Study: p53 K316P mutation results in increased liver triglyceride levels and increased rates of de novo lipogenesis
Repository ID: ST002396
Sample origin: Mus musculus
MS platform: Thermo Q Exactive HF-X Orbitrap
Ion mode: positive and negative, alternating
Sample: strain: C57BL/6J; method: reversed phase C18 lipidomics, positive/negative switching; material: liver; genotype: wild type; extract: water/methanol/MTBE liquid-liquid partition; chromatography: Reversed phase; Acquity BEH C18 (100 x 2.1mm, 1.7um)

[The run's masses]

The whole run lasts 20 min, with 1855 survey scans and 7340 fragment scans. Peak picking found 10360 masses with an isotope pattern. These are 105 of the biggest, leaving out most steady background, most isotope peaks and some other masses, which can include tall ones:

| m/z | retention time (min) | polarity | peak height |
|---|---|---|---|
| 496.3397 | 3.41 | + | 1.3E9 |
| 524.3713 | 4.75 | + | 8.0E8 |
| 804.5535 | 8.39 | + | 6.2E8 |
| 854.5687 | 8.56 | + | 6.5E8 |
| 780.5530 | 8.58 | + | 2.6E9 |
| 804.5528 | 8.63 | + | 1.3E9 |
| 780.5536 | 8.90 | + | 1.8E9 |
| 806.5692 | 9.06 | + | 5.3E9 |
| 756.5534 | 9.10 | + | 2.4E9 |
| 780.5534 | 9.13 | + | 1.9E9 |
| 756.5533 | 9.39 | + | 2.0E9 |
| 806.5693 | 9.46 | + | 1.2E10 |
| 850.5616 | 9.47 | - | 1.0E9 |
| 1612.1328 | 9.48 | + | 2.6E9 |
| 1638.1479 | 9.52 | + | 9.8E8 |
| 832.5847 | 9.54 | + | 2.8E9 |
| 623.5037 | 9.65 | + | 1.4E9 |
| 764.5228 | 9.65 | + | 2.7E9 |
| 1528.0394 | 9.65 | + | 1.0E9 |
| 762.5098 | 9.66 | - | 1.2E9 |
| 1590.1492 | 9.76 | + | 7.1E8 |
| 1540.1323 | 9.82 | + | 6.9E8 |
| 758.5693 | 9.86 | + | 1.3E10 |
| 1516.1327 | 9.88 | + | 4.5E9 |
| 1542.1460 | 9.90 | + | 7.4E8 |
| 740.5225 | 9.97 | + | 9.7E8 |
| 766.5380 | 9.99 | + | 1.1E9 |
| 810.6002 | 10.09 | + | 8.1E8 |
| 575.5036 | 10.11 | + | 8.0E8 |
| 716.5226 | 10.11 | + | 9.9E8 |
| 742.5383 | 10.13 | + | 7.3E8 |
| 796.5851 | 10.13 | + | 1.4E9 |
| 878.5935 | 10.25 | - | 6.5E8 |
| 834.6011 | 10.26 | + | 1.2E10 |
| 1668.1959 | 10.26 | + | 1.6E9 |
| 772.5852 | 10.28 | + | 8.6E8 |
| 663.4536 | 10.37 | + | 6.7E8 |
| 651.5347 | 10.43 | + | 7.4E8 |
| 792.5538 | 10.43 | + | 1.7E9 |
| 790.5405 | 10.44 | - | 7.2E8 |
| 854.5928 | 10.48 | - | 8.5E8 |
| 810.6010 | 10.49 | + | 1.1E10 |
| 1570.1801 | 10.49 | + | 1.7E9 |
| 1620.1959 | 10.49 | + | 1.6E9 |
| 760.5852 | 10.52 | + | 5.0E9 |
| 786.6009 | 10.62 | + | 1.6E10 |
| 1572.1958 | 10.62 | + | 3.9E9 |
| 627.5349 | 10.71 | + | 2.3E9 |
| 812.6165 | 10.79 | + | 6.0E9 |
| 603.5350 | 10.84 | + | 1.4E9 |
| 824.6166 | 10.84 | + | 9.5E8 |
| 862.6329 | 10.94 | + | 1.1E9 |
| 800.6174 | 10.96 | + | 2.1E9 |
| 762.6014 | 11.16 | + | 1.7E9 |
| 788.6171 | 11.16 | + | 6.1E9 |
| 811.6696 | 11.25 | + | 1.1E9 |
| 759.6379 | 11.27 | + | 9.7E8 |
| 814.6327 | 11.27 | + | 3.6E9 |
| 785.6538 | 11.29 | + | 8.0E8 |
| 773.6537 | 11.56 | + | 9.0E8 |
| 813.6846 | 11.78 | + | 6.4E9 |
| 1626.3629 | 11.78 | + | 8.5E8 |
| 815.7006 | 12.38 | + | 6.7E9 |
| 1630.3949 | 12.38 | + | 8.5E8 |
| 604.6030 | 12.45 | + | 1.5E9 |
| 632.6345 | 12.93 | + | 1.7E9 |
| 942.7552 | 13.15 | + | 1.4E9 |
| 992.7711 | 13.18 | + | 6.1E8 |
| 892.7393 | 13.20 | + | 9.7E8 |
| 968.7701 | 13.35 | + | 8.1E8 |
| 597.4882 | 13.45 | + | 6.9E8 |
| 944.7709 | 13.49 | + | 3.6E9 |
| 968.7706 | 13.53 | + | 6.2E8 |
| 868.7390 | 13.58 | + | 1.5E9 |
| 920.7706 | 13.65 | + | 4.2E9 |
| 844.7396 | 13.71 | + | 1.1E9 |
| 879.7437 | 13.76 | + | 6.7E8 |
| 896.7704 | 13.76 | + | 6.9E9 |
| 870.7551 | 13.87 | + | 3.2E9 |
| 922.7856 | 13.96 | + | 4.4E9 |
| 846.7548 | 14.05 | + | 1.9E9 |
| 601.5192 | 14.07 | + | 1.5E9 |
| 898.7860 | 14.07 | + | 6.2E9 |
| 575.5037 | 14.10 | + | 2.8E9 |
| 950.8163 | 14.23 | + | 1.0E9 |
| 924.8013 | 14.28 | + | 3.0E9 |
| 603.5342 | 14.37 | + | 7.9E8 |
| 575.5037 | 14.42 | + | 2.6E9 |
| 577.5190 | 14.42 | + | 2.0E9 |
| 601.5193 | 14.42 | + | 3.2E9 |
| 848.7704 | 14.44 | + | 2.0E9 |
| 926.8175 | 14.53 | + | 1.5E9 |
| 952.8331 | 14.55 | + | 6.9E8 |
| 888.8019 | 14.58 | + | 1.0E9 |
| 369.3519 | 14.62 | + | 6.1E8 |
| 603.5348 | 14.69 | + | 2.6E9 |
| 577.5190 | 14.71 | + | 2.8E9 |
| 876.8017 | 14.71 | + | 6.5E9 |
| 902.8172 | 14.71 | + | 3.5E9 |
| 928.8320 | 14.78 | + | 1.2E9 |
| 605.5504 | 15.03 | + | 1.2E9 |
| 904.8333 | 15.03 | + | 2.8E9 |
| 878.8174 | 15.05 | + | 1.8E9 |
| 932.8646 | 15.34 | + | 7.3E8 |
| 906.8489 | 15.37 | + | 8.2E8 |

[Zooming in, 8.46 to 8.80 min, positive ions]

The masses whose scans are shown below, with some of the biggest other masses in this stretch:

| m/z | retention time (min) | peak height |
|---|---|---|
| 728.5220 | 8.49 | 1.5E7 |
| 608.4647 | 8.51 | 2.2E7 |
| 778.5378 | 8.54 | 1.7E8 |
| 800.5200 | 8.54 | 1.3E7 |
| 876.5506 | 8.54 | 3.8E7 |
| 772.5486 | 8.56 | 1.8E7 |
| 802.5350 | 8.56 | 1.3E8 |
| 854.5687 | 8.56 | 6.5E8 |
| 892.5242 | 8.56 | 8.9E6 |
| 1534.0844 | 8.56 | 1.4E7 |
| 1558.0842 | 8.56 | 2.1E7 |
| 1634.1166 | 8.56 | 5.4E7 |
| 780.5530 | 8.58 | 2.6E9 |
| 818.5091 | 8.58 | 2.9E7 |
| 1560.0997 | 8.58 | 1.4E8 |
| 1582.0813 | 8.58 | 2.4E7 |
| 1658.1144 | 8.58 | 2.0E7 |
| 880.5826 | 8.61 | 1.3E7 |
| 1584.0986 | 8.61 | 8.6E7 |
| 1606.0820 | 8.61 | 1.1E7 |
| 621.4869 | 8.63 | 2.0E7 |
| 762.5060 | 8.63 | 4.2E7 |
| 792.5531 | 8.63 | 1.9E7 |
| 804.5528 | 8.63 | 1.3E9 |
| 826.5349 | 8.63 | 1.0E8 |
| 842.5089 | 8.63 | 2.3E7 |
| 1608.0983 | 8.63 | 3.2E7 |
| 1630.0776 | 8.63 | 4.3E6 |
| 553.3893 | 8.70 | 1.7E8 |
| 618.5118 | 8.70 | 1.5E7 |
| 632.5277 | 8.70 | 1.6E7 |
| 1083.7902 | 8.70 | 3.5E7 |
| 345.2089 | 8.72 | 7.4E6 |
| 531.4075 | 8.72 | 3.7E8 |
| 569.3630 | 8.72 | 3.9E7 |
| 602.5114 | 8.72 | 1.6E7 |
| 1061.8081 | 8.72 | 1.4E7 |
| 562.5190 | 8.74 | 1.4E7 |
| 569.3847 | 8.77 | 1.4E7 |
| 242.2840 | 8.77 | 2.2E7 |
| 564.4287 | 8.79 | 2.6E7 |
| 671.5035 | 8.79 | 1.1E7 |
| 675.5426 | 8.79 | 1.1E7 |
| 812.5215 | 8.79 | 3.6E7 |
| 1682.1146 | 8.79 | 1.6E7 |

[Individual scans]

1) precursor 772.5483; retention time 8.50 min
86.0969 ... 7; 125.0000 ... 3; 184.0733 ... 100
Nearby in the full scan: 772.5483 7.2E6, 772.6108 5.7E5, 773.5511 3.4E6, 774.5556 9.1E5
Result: Probably PC 34:3;O, C42H78NO9P, as [M+H]+.
Annotated peaks: 184.0733: C5H15NO4P+; 86.0969: C5H12N+

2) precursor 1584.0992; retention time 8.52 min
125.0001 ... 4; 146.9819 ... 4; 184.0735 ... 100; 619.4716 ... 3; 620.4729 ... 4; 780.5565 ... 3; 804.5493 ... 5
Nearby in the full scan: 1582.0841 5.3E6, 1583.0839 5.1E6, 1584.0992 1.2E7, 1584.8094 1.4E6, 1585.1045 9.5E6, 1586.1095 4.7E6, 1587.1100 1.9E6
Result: Best ion formula, uncertain: C90H157N2O16P2+.
Annotated peaks: 184.0735: C5H15NO4P+; 125.0001: C2H6O4P+

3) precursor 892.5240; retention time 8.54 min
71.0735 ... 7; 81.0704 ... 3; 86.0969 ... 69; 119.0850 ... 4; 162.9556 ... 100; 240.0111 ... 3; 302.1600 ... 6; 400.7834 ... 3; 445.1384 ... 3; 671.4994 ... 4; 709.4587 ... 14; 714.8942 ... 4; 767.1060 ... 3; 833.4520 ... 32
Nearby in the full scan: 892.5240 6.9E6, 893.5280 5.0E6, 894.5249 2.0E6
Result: Tentatively the lipid PC 42:10 (C50H80NO8P, [M+K]+). This ion alone may not settle the call.
Annotated peaks: 833.4520: C47H71KO8P+ (C3H9N lost); 709.4587: C38H71KO7P+; 162.9556: C2H5KO4P+; 86.0969: C5H12N+

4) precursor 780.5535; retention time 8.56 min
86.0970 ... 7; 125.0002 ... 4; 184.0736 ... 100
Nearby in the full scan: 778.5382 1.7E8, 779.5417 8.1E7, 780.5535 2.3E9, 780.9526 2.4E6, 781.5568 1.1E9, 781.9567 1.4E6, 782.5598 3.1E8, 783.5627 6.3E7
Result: Level 3: PC 36:5 | C44H78NO8P | [M+H]+.
Annotated peaks: 184.0736: C5H15NO4P+; 86.0970: C5H12N+

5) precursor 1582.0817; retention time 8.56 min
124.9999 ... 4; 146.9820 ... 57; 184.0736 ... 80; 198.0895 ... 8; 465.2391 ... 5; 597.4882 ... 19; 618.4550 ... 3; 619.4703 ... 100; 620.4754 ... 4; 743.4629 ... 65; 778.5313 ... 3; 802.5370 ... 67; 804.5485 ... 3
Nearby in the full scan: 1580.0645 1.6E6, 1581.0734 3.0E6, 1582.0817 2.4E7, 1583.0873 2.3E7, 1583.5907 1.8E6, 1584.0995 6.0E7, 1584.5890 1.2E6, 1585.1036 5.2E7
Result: Elutes with scan 4, and together they fit one molecule, C44H78NO8P, as [M+H]+ there and [2M+Na]+ here. The ion is then C88H156N2NaO16P2+.

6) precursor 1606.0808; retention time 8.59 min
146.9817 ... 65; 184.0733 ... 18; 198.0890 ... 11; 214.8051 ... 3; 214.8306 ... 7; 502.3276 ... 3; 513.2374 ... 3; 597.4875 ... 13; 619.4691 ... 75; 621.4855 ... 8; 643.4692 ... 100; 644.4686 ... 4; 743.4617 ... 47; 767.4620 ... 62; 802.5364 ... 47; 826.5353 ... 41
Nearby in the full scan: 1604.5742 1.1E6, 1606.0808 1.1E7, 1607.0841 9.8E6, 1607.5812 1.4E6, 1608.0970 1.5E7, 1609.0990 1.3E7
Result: Composition C90H156N2NaO16P2+; not identified further. This ion alone may not settle the call. Much of the strong signal is not assigned to this ion.

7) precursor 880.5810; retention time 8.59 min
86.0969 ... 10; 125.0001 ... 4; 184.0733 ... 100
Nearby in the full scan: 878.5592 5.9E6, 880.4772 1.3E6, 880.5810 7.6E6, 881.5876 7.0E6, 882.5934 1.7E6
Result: Best ion formula, uncertain: C52H83NO8P+.
Annotated peaks: 184.0733: C5H15NO4P+; 125.0001: C2H6O4P+; 86.0969: C5H12N+

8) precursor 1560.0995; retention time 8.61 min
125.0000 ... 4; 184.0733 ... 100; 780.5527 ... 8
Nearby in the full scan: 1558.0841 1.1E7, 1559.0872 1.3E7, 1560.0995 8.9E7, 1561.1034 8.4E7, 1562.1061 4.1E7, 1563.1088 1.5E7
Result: Appears at about the same time as scan 4, and the two masses fit one molecule, C44H78NO8P, as [M+H]+ there and [2M+H]+ here. Probably PC 36:5, C44H78NO8P, as [2M+H]+. This ion alone may not settle the call.
Annotated peaks: 184.0733: C5H15NO4P+; 125.0000: C2H6O4P+

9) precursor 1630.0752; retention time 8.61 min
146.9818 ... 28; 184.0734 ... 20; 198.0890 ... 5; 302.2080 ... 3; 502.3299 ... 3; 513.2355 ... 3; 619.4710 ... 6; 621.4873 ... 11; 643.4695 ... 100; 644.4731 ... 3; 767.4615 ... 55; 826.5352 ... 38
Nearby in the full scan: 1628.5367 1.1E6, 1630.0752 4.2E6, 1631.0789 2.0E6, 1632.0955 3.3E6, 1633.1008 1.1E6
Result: Best ion formula, uncertain: C92H156N2NaO16P2+. This ion alone may not settle the call. Much of the strong signal is not assigned to this ion.

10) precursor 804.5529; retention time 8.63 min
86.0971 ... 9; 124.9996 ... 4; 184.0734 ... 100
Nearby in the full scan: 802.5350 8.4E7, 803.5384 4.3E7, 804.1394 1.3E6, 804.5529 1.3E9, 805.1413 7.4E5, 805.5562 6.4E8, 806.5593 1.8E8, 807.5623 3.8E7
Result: Lipid: PC 38:7 (C46H78NO8P, [M+H]+).
Annotated peaks: 184.0734: C5H15NO4P+; 86.0971: C5H12N+

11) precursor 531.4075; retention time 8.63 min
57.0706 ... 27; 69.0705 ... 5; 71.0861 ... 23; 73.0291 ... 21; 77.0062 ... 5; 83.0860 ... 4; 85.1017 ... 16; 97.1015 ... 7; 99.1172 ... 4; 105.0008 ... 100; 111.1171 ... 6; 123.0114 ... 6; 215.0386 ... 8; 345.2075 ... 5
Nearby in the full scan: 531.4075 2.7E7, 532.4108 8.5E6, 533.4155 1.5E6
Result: Likely CCCCCCCCCCCCOC(=O)CCSCCC(=O)OCCCCCCC(O)CCCCC or a close isomer (C30H58O5S, [M+H]+).
Annotated peaks: 123.0114: C3H7O3S+; 111.1171: C8H15+; 105.0008: C3H5O2S+; 97.1015: C7H13+; 85.1017: C6H13+; 83.0860: C6H11+; 77.0062: C2H5OS+; 73.0291: C3H5O2+; 71.0861: C5H11+; 69.0705: C5H9+; 57.0706: C4H9+

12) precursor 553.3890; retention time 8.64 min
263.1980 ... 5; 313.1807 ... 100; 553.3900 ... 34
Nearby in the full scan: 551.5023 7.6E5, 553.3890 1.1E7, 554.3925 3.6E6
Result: Elutes with scan 11, and the two masses fit one molecule, C30H58O5S, as [M+H]+ there and [M+Na]+ here. Likely CCCCCCCCCCCCOC(=O)CCSCCC(=O)OCCCCCCC(O)CCCCC or a close isomer (C30H58O5S, [M+Na]+). This ion alone may not settle the call.
Annotated peaks: 553.3900: C30H58NaO5S+ precursor; 313.1807: C15H30NaO3S+

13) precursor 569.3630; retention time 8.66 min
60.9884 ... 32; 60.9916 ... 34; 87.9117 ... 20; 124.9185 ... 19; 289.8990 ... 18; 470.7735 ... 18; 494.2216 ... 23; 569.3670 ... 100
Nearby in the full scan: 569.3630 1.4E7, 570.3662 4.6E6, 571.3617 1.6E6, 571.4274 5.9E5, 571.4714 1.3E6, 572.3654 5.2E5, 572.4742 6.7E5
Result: Appears at about the same time as scan 11, and together they fit one molecule, C30H58O5S, as [M+H]+ there and [M+K]+ here. That would make the ion C30H58KO5S+.

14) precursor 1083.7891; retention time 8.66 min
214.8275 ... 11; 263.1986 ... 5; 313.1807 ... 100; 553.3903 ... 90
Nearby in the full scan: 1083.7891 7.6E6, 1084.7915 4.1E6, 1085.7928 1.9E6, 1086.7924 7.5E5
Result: Elutes with scan 11, and together they fit one molecule, C30H58O5S, as [M+H]+ there and [2M+Na]+ here. That would make the ion C60H116NaO10S2+.

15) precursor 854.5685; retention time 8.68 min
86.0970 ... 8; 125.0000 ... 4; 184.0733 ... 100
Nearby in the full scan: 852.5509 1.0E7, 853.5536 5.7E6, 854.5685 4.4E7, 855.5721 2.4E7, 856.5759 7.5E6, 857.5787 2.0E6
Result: Elutes with scan 3, and together they fit one molecule, C50H80NO8P, as [M+K]+ there and [M+H]+ here. Lipid PC 42:10 (C50H80NO8P, [M+H]+); chains and positions are not fixed.
Annotated peaks: 184.0733: C5H15NO4P+; 125.0000: C2H6O4P+; 86.0970: C5H12N+

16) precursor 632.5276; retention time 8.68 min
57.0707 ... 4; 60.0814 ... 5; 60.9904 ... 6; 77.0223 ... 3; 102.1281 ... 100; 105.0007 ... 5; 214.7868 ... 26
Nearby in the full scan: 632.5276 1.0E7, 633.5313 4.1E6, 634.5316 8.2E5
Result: Small ions: 102.1281 C6H16N+, 60.0814 C3H10N+.

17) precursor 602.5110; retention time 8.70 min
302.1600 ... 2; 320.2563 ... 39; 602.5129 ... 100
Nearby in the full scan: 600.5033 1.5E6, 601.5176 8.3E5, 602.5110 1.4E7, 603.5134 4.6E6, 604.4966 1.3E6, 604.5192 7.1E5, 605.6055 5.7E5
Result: Formula candidates: C33H68N3O6+, score 0.09.

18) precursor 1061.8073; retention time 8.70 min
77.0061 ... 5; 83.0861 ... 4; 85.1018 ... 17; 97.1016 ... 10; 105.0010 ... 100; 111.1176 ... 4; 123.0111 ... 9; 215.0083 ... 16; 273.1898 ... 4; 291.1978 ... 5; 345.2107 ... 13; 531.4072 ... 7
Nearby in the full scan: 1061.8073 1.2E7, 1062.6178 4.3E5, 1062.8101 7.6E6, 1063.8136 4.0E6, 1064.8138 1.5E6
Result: Comes out with scan 11, and together they fit one molecule, C30H58O5S, as [M+H]+ there and [2M+H]+ here. The ion is then C60H117O10S2+.
Annotated peaks: 345.2107: C18H33O4S+; 273.1898: C15H29O2S+; 123.0111: C3H7O3S+; 111.1176: C8H15+; 105.0010: C3H5O2S+; 97.1016: C7H13+; 85.1018: C6H13+; 83.0861: C6H11+; 77.0061: C2H5OS+

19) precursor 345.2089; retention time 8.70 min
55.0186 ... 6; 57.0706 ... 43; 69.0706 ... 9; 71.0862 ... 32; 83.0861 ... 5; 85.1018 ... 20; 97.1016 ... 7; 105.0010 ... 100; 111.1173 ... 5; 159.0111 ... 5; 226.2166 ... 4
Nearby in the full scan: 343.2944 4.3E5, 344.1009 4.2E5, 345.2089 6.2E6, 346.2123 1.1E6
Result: Formula candidates: C18H33O4S+, score 0.78. If right, neutral C18H32O4S, [M+H]+. Assuming C18H33O4S+: assigned product ions: 159.0111 C6H7O3S+, 111.1173 C8H15+, 105.0010 C3H5O2S+, 97.1016 C7H13+, 85.1018 C6H13+, 83.0861 C6H11+, 71.0862 C5H11+, 69.0706 C5H9+, 57.0706 C4H9+, 55.0186 C3H3O+.

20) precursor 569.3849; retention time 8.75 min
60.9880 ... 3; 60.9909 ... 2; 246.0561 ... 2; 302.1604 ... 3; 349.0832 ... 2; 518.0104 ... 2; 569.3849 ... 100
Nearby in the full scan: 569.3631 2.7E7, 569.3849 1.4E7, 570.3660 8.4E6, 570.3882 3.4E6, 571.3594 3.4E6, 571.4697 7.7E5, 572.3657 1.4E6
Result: Composition C30H58NaO6S+; not identified further. This ion alone may not settle the call. The spectrum may be mixed.

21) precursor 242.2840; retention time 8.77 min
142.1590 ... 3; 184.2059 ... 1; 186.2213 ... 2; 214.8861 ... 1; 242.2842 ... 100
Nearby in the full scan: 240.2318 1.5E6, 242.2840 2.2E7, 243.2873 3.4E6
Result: Tetrabutylammonium, CCCC[N+](CCCC)(CCCC)CCCC or a close isomer (C16H36N, [M]+). Class: Organonitrogen compounds.
Annotated peaks: 242.2842: C16H36N+ precursor; 184.2059: C12H26N+ (C4H10 lost); 142.1590: C9H20N+
Ranked candidates for C16H36N [M]+: Tetrabutylammonium, CCCC[N+](CCCC)(CCCC)CCCC 42%; other 58%

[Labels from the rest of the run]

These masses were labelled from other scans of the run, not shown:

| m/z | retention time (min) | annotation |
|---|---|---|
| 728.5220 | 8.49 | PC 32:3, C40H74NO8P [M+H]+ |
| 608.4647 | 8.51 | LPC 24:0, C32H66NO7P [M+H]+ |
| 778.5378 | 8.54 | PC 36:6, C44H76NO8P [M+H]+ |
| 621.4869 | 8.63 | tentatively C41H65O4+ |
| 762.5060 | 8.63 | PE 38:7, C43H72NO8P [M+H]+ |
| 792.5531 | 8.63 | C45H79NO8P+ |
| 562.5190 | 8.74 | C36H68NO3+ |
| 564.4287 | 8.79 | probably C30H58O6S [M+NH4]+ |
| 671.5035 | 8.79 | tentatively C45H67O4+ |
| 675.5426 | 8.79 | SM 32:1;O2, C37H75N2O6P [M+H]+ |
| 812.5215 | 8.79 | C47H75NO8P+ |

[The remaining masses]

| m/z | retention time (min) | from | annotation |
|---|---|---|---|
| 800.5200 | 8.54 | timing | probably [M+Na]+ of the molecule that gives 778.5378 (PC 36:6) |
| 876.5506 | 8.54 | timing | probably [M+Na]+ of the molecule that gives 854.5687 (PC 42:10) |
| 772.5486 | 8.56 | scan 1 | likely PC 34:3;O, C42H78NO9P [M+H]+ |
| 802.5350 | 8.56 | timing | probably [M+Na]+ of the molecule that gives 780.5530 (PC 36:5) |
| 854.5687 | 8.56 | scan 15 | PC 42:10, C50H80NO8P [M+H]+ |
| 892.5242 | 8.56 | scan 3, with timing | probably [M+K]+ of the molecule that gives 854.5687 (PC 42:10) |
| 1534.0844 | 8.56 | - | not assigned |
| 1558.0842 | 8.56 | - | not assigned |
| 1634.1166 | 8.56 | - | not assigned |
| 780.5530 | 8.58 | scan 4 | PC 36:5, C44H78NO8P [M+H]+ |
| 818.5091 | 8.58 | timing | probably [M+K]+ of the molecule that gives 780.5530 (PC 36:5) |
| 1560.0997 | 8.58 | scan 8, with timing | probably [2M+H]+ of the molecule that gives 780.5530 (PC 36:5) |
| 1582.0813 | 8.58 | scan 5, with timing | probably [2M+Na]+ of the molecule that gives 780.5530 (PC 36:5) |
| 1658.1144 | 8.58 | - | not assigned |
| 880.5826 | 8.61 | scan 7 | tentatively C52H83NO8P+ |
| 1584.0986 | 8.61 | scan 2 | tentatively C90H157N2O16P2+ |
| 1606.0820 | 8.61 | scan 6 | probably C90H156N2NaO16P2+ (the spectrum may be mixed) |
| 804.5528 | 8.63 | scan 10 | PC 38:7, C46H78NO8P [M+H]+ |
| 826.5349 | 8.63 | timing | probably [M+Na]+ of the molecule that gives 804.5528 (PC 38:7) |
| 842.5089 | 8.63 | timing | probably [M+K]+ of the molecule that gives 804.5528 (PC 38:7) |
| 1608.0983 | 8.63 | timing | probably [2M+H]+ of the molecule that gives 804.5528 (PC 38:7) |
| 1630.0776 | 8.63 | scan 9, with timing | probably [2M+Na]+ of the molecule that gives 804.5528 (PC 38:7) |
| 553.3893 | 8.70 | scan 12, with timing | probably [M+Na]+ of the molecule that gives 531.4075 (likely CCCCCCCCCCCCOC(=O)CCSCCC(=O)OCCCCCCC(O)CCCCC or an isomer), usually a lab contaminant |
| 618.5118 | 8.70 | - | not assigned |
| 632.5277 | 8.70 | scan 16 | not assigned |
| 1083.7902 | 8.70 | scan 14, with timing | probably [2M+Na]+ of the molecule that gives 531.4075 (likely CCCCCCCCCCCCOC(=O)CCSCCC(=O)OCCCCCCC(O)CCCCC or an isomer), usually a lab contaminant |
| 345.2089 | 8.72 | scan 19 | not assigned |
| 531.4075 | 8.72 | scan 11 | likely CCCCCCCCCCCCOC(=O)CCSCCC(=O)OCCCCCCC(O)CCCCC or an isomer, C30H58O5S [M+H]+, usually a lab contaminant |
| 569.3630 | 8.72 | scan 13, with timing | probably [M+K]+ of the molecule that gives 531.4075 (likely CCCCCCCCCCCCOC(=O)CCSCCC(=O)OCCCCCCC(O)CCCCC or an isomer), usually a lab contaminant |
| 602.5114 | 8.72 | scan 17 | not assigned |
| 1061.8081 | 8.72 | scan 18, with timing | probably [2M+H]+ of the molecule that gives 531.4075 (likely CCCCCCCCCCCCOC(=O)CCSCCC(=O)OCCCCCCC(O)CCCCC or an isomer), usually a lab contaminant |
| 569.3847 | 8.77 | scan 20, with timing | probably [M+Na]+ of the molecule that gives 564.4287 (C30H58O6S) |
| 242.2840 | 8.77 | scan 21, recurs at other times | Tetrabutylammonium or an isomer, C16H36N [M]+, usually a lab contaminant (perhaps background, or a peak's tail) |
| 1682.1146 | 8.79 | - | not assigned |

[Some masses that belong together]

- At 8.54 min, 2 masses probably come from one molecule, PC 36:6 (C44H76NO8P): 778.5378 [M+H]+ and 800.5200 [M+Na]+.
- At 8.56 min, 3 masses probably come from one molecule, PC 42:10 (C50H80NO8P): 854.5687 [M+H]+, 876.5506 [M+Na]+ and 892.5242 [M+K]+.
- At 8.58 min, 5 masses probably come from one molecule, PC 36:5 (C44H78NO8P): 780.5530 [M+H]+, 802.5350 [M+Na]+, 818.5091 [M+K]+, 1560.0997 [2M+H]+ and 1582.0813 [2M+Na]+.
- At 8.63 min, 5 masses probably come from one molecule, PC 38:7 (C46H78NO8P): 804.5528 [M+H]+, 826.5349 [M+Na]+, 842.5089 [M+K]+, 1608.0983 [2M+H]+ and 1630.0776 [2M+Na]+.
- At 8.72 min, 5 masses probably come from one molecule, likely CCCCCCCCCCCCOC(=O)CCSCCC(=O)OCCCCCCC(O)CCCCC or an isomer (C30H58O5S), usually a lab contaminant: 531.4075 [M+H]+, 553.3893 [M+Na]+, 569.3630 [M+K]+, 1061.8081 [2M+H]+ and 1083.7902 [2M+Na]+.
- At 8.79 min, 2 masses probably come from one molecule, C30H58O6S: 564.4287 [M+NH4]+ and 569.3847 [M+Na]+.